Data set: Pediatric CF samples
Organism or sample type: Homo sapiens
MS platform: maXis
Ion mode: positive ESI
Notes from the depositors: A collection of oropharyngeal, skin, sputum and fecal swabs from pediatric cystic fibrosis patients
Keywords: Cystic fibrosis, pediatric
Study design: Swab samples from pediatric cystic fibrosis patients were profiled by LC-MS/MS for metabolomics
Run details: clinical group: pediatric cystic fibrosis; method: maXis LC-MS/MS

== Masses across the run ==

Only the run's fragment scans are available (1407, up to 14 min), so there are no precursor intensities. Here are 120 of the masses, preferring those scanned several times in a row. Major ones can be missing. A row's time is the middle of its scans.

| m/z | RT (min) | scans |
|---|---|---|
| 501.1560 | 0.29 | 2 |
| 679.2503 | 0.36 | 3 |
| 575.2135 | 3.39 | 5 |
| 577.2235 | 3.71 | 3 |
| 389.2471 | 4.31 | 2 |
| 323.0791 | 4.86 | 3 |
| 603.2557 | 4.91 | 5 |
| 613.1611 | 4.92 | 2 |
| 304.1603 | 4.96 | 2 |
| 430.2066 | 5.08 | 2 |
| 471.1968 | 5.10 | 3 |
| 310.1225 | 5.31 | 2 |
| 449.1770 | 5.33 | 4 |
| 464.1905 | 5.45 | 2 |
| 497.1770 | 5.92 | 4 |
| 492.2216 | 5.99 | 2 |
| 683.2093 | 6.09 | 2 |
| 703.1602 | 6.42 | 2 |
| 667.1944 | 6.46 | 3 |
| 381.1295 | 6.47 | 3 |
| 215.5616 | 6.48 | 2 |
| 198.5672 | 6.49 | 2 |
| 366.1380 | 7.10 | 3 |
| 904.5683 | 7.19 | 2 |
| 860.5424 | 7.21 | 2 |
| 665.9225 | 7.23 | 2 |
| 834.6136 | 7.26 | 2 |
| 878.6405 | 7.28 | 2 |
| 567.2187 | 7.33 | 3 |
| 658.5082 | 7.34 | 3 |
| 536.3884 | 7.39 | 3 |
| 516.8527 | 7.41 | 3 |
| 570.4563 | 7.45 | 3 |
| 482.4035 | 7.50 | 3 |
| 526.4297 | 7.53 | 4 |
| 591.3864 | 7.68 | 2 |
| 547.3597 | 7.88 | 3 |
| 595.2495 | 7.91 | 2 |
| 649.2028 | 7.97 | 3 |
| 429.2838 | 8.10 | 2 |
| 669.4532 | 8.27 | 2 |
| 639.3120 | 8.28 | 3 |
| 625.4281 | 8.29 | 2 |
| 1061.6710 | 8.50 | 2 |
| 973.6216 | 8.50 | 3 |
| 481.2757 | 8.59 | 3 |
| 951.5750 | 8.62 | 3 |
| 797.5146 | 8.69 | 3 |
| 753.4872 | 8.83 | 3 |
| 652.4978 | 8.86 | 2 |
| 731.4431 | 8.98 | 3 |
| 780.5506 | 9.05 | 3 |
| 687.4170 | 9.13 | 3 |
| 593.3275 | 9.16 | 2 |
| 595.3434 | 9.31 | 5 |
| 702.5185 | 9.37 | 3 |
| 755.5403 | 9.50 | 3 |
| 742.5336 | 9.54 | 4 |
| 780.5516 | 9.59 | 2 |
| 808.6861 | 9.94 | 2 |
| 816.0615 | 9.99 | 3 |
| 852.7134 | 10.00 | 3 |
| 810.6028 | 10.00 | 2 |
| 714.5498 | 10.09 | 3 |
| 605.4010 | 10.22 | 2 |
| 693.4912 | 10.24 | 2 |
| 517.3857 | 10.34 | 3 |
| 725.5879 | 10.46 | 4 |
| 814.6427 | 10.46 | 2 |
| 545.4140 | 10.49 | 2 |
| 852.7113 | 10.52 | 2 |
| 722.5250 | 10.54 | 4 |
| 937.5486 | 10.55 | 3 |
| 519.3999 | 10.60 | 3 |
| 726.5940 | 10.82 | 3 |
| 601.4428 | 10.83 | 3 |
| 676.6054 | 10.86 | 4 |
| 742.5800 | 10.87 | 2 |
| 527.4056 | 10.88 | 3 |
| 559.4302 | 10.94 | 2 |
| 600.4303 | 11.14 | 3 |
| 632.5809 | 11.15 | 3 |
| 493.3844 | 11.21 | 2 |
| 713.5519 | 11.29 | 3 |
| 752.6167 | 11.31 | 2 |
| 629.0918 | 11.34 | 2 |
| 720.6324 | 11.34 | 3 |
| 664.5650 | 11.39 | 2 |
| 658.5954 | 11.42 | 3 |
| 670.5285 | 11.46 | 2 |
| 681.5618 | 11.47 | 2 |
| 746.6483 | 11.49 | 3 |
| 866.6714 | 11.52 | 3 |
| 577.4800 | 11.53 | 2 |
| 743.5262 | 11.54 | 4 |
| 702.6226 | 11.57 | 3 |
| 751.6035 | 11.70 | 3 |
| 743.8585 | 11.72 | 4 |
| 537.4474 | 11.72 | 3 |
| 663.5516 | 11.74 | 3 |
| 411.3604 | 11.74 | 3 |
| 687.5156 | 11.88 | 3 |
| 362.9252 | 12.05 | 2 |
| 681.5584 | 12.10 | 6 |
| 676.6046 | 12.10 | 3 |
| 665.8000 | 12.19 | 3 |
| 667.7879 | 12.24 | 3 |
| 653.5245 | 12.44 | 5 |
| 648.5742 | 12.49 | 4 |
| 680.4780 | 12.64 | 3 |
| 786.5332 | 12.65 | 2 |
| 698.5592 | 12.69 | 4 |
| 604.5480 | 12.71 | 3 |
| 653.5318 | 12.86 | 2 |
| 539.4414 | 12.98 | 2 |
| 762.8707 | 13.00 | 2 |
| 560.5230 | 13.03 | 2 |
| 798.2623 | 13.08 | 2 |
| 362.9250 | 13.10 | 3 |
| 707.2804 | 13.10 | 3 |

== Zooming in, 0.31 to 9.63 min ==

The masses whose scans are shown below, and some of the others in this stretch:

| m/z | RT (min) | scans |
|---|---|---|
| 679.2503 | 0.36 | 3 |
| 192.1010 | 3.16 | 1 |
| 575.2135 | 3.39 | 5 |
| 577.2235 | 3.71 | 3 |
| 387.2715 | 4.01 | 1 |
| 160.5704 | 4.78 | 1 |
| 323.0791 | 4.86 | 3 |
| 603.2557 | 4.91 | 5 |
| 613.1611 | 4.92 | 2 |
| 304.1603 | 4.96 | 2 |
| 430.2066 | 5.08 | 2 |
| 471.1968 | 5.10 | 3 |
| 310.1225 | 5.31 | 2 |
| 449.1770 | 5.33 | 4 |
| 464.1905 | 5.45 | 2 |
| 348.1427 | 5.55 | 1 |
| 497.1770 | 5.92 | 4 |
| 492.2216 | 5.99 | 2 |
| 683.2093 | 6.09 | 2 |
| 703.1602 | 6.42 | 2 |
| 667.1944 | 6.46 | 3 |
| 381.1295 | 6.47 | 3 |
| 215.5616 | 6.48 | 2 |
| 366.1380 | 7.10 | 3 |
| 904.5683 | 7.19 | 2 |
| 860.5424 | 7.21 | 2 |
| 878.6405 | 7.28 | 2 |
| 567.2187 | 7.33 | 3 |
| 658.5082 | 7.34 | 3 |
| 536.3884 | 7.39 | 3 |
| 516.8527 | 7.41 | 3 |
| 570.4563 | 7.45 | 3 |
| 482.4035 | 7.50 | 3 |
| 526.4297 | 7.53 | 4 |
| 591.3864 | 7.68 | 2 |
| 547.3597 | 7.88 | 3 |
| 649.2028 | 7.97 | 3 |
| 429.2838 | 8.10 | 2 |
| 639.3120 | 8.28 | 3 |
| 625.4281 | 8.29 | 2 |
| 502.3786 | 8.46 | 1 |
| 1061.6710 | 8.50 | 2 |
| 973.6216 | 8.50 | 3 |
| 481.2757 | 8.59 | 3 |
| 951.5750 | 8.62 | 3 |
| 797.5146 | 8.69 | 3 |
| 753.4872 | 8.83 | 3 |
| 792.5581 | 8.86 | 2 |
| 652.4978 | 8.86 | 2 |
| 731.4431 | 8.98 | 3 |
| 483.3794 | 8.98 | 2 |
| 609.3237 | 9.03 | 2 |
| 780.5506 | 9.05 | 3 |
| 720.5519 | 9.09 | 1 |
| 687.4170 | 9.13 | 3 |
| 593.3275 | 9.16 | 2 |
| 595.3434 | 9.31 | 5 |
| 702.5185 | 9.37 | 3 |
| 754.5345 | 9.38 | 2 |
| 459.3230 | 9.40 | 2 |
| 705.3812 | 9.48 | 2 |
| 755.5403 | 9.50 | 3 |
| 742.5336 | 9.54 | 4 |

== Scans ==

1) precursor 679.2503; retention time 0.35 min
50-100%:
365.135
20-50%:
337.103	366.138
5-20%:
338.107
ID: Precursor ion composition C21H48N2O20P+; no structure assigned.

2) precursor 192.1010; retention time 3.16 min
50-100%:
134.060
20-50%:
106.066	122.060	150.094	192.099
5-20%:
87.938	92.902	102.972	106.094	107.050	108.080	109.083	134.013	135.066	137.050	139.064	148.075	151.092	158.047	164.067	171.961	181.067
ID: The ion is C11H14NO2+.
Fragment ions: 106.066 = C7H8N+ loss of C4H6O2; 107.050 = C7H7O+ loss of C4H7NO; 108.080 = C7H10N+ loss of C4H4O2; 122.060 = C7H8NO+ loss of C4H6O; 134.060 = C8H8NO+ loss of C3H6O; 148.075 = C9H10NO+ loss of C2H4O

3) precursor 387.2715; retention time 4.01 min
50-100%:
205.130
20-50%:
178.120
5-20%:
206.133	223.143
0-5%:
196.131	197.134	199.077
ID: The ion is C20H36N4NaO2+.
Fragment ions: 178.120 = C9H17NNaO+; 205.130 = C10H18N2NaO+; 223.143 = C12H19N2O2+

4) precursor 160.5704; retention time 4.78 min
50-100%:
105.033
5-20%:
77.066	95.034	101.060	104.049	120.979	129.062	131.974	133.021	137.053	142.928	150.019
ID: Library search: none. Formula: undetermined.

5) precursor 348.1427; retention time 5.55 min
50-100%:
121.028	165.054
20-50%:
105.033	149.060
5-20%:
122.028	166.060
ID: The ion is C18H22NO6+. Another ion of the same compound would help confirm this.
Fragment ions: 105.033 = C7H5O+; 121.028 = C7H5O2+; 149.060 = C9H9O2+; 165.054 = C9H9O3+

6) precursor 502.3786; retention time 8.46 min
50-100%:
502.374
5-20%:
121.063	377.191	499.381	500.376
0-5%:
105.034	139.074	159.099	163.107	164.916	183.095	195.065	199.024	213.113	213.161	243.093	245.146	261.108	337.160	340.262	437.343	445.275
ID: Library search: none. Formula: undetermined. By mass alone: 163.107 C6H15N2O3+.

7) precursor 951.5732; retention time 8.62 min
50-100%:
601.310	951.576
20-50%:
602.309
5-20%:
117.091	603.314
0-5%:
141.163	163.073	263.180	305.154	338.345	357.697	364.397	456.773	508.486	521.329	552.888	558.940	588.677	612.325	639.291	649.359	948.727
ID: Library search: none. Formula: undetermined. By mass alone: 141.163 C10H21+, 117.091 C6H13O2+.

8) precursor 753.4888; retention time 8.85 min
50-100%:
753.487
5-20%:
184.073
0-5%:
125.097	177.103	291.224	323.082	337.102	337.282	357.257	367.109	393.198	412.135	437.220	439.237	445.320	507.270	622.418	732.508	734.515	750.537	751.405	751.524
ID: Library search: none. Formula: undetermined.

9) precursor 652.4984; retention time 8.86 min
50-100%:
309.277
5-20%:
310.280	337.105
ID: Tentatively CCCCCCCCC=CCCCCCCCC(=O)OCCOCCOCCOCCOCCOCCOCCOCCO or a related isomer (C34H66O10, [M+NH4]+).
Fragment ions: 309.277 = C20H37O2+

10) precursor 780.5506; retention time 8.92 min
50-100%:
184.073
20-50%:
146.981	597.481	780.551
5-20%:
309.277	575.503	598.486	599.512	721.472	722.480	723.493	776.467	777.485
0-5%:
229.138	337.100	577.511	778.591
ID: Ion formula probably C42H80NNaO8P+. Likely class: Glycerophospholipids.
Fragment ions: 146.981 = C2H5NaO4P+; 575.503 = C37H67O4+; 721.472 = C39H71NaO8P+ loss of C3H9N; 723.493 = C39H73NaO8P+ loss of C3H7N; 780.551 = C42H80NNaO8P+ precursor

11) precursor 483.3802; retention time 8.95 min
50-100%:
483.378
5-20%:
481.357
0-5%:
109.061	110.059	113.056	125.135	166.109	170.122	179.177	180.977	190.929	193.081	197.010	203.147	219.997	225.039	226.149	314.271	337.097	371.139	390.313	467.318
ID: Ion formula probably C30H52NaO3+. This scan alone may not settle the call.

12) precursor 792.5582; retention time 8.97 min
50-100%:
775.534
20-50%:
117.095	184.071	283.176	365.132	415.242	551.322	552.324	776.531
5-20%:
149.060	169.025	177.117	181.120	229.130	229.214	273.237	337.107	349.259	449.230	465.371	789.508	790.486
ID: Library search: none. Formula: undetermined. Precursor loses NH3 to 775.534.

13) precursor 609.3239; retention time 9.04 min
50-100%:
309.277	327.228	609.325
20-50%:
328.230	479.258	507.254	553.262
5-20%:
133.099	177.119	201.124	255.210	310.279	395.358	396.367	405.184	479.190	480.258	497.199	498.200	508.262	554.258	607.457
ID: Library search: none. Formula: undetermined. Precursor loses C4H8 to 553.262.

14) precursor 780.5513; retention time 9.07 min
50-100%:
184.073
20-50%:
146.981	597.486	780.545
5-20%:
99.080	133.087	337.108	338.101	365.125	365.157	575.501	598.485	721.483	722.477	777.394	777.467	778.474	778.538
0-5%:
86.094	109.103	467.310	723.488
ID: Ion formula probably C42H80NNaO8P+. Likely class: Glycerophospholipids.
Fragment ions: 99.080 = C6H11O+; 146.981 = C2H5NaO4P+; 467.310 = C23H48O7P+; 780.545 = C42H80NNaO8P+ precursor

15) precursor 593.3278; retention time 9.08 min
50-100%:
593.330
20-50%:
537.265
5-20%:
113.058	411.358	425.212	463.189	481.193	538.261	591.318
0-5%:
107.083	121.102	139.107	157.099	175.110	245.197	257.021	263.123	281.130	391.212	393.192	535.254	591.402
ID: Ion formula probably C30H50NaO10+.
Fragment ions: 113.058 = C4H10NaO2+; 175.110 = C12H15O+; 391.212 = C22H31O6+; 393.192 = C21H29O7+; 425.212 = C20H34NaO8+; 537.265 = C26H42NaO10+ loss of C4H8; 593.330 = C30H50NaO10+ precursor

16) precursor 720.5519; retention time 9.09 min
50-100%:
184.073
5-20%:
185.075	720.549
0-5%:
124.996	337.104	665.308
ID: PC 31:0, C39H78NO8P, [M+H]+; phosphatidylcholine by its class-specific fragments. Only the total of carbons and double bonds is known.
Fragment ions: 184.073 = C5H15NO4P+; 337.104 = C13H22O8P+; 720.549 = C39H79NO8P+ precursor

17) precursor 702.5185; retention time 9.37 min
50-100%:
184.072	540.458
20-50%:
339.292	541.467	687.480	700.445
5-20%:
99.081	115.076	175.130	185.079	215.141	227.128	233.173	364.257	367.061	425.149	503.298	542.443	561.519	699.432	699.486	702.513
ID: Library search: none. Formula: undetermined. By mass alone: 99.081 C6H11O+.

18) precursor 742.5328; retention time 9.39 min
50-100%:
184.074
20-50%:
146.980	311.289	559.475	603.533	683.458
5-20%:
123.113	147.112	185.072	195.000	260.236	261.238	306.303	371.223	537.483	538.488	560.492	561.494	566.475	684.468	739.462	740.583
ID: Ion formula probably C39H78NNaO8P+.
Fragment ions: 260.236 = C18H30N+; 537.483 = C32H66NaO4+; 683.458 = C36H69NaO8P+ loss of C3H9N

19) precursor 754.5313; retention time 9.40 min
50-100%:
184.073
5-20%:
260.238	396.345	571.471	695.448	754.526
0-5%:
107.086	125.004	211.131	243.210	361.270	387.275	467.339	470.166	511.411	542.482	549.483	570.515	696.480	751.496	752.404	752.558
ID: phosphatidylcholine; PC 34:4; C42H76NO8P; [M+H]+. Sum composition; the individual chains are not resolved.
Fragment ions: 184.073 = C5H15NO4P+; 243.210 = C18H27+; 260.238 = C18H30N+; 396.345 = C24H46NO3+; 571.471 = C37H63O4+

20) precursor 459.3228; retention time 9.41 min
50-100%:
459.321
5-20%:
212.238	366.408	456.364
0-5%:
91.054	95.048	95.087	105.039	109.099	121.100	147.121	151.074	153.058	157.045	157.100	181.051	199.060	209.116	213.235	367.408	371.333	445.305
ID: Ion formula probably C27H43N2O4+. This scan alone may not settle the call.

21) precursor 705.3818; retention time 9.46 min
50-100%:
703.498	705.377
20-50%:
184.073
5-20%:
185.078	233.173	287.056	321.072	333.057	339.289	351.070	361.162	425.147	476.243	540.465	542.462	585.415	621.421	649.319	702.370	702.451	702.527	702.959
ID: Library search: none. Formula: undetermined. Precursor loses C4H8 to 649.319.

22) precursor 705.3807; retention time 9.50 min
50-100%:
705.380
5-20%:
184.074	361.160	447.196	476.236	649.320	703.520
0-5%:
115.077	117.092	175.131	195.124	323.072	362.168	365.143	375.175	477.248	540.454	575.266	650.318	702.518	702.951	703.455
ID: C43H50FN4O4+ fits the precursor's mass; [M+H]+ of C43H49FN4O4. Structure not assigned.
Fragment ions: 361.160 = C24H22FO2+; 362.168 = C24H23FO2+•; 365.143 = C25H18FN2+; 476.236 = C33H31FNO+; 477.248 = C27H33N4O4+; 649.320 = C39H42FN4O4+ loss of C4H8; 705.380 = C43H50FN4O4+ precursor

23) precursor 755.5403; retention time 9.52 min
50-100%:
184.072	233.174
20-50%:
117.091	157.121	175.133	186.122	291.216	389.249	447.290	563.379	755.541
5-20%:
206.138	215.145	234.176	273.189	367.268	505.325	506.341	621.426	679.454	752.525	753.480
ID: Tentatively the lipid PC 34:4 (C42H77NO8P, [M]+). What was isolated is the M+1 isotope of that ion.

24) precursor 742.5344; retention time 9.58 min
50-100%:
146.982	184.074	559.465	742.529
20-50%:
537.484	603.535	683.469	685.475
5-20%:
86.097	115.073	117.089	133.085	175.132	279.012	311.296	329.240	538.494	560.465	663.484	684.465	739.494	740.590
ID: Likely the lipid PC 31:0 (C39H78NO8P, [M+Na]+).
Fragment ions: 86.097 = C5H12N+; 146.982 = C2H5NaO4P+; 175.132 = C9H19O3+; 559.465 = C34H64NaO4+; 560.465 = C33H63NNaO4+; 685.475 = C36H71NaO8P+ loss of C3H7N; 742.529 = C39H78NNaO8P+ precursor

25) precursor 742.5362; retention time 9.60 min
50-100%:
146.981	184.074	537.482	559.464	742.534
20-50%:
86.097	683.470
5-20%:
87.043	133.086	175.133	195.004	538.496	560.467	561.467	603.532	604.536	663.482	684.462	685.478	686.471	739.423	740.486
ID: Ion formula probably C41H77NO8P+.
Fragment ions: 86.097 = C5H12N+; 87.043 = C4H7O2+; 175.133 = C9H19O3+; 195.004 = C5H8O6P+; 538.496 = C37H64NO+; 603.532 = C39H71O4+; 684.462 = C37H67NO8P+ loss of C4H10; 685.478 = C38H70O8P+ loss of C3H7N; 686.471 = C37H69NO8P+ loss of C4H8; 742.534 = C41H77NO8P+ precursor

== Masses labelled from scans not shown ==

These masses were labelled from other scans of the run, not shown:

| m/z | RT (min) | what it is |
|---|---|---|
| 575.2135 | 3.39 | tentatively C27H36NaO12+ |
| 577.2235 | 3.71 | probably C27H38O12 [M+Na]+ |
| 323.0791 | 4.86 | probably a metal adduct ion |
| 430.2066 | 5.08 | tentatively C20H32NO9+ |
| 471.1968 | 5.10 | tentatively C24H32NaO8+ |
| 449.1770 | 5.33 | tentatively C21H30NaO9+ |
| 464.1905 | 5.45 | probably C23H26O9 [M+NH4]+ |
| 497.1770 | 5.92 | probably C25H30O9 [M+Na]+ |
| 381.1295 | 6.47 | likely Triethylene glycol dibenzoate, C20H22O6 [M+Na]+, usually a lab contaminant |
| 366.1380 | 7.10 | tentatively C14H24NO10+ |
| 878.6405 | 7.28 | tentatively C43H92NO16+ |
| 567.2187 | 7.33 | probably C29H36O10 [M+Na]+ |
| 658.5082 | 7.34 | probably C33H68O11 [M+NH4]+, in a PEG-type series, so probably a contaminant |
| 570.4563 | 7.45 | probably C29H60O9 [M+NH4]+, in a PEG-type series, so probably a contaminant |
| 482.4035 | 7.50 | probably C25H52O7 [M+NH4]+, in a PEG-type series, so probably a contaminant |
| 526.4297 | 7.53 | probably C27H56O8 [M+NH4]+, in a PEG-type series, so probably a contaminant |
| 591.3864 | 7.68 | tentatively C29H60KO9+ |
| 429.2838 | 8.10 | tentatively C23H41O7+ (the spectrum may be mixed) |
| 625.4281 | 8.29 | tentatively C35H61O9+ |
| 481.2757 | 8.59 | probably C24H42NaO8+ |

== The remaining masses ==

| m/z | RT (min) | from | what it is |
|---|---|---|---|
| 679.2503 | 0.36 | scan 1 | C21H48N2O20P+ |
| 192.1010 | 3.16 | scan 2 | C11H14NO2+ |
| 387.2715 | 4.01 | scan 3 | C20H36N4NaO2+ |
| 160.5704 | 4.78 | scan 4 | unlabelled |
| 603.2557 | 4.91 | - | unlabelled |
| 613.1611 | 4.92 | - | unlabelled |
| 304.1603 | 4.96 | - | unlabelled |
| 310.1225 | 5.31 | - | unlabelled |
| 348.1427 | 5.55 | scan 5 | probably C18H22NO6+ |
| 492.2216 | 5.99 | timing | probably [M+NH4]+ of the molecule that gives 497.1770 (C25H30O9) |
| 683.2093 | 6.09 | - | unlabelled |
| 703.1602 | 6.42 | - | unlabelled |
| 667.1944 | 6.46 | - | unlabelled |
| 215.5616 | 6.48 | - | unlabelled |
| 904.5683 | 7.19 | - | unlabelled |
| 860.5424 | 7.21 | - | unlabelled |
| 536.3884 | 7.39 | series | likely a PEG-type polymer or detergent, one of a series 44.026 Da apart in neutral mass |
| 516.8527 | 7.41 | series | likely a PEG-type polymer or detergent, one of a series 44.026 Da apart in neutral mass |
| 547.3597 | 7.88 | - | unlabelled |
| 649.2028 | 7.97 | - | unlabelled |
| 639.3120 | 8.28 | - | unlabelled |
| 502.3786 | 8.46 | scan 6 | unlabelled |
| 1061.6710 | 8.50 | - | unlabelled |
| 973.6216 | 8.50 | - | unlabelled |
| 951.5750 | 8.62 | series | likely a PEG-type polymer or detergent, one of a series 44.026 Da apart in neutral mass |
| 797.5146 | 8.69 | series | likely a PEG-type polymer or detergent, one of a series 44.026 Da apart in neutral mass |
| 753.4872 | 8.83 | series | likely a PEG-type polymer or detergent, one of a series 44.026 Da apart in neutral mass |
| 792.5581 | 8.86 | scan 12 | unlabelled |
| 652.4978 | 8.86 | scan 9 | tentatively CCCCCCCCC=CCCCCCCCC(=O)OCCOCCOCCOCCOCCOCCOCCOCCO or an isomer, C34H66O10 [M+NH4]+, usually a lab contaminant |
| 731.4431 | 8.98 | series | likely a PEG-type polymer or detergent, one of a series 44.026 Da apart in neutral mass |
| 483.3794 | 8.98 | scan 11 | tentatively C30H52NaO3+ |
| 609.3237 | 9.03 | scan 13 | unlabelled |
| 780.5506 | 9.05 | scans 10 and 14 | tentatively C42H80NNaO8P+ |
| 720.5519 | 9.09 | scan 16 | PC 31:0, C39H78NO8P [M+H]+ |
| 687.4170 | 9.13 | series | likely a PEG-type polymer or detergent, one of a series 44.026 Da apart in neutral mass |
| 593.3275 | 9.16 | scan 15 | tentatively C30H50NaO10+ |
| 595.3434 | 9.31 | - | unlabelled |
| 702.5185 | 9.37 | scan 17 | unlabelled |
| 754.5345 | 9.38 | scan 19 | PC 34:4, C42H76NO8P [M+H]+ |
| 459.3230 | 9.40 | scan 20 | tentatively C27H43N2O4+ |
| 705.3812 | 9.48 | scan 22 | probably C43H49FN4O4 [M+H]+ |
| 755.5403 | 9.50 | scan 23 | perhaps an isotope peak of C42H77NO8P+ |
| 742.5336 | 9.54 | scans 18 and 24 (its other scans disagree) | likely PC 31:0, C39H78NO8P [M+Na]+ |

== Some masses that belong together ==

- At 5.92 min, 2 masses probably come from one molecule, C25H30O9: 497.1770 [M+Na]+ and 492.2216 [M+NH4]+.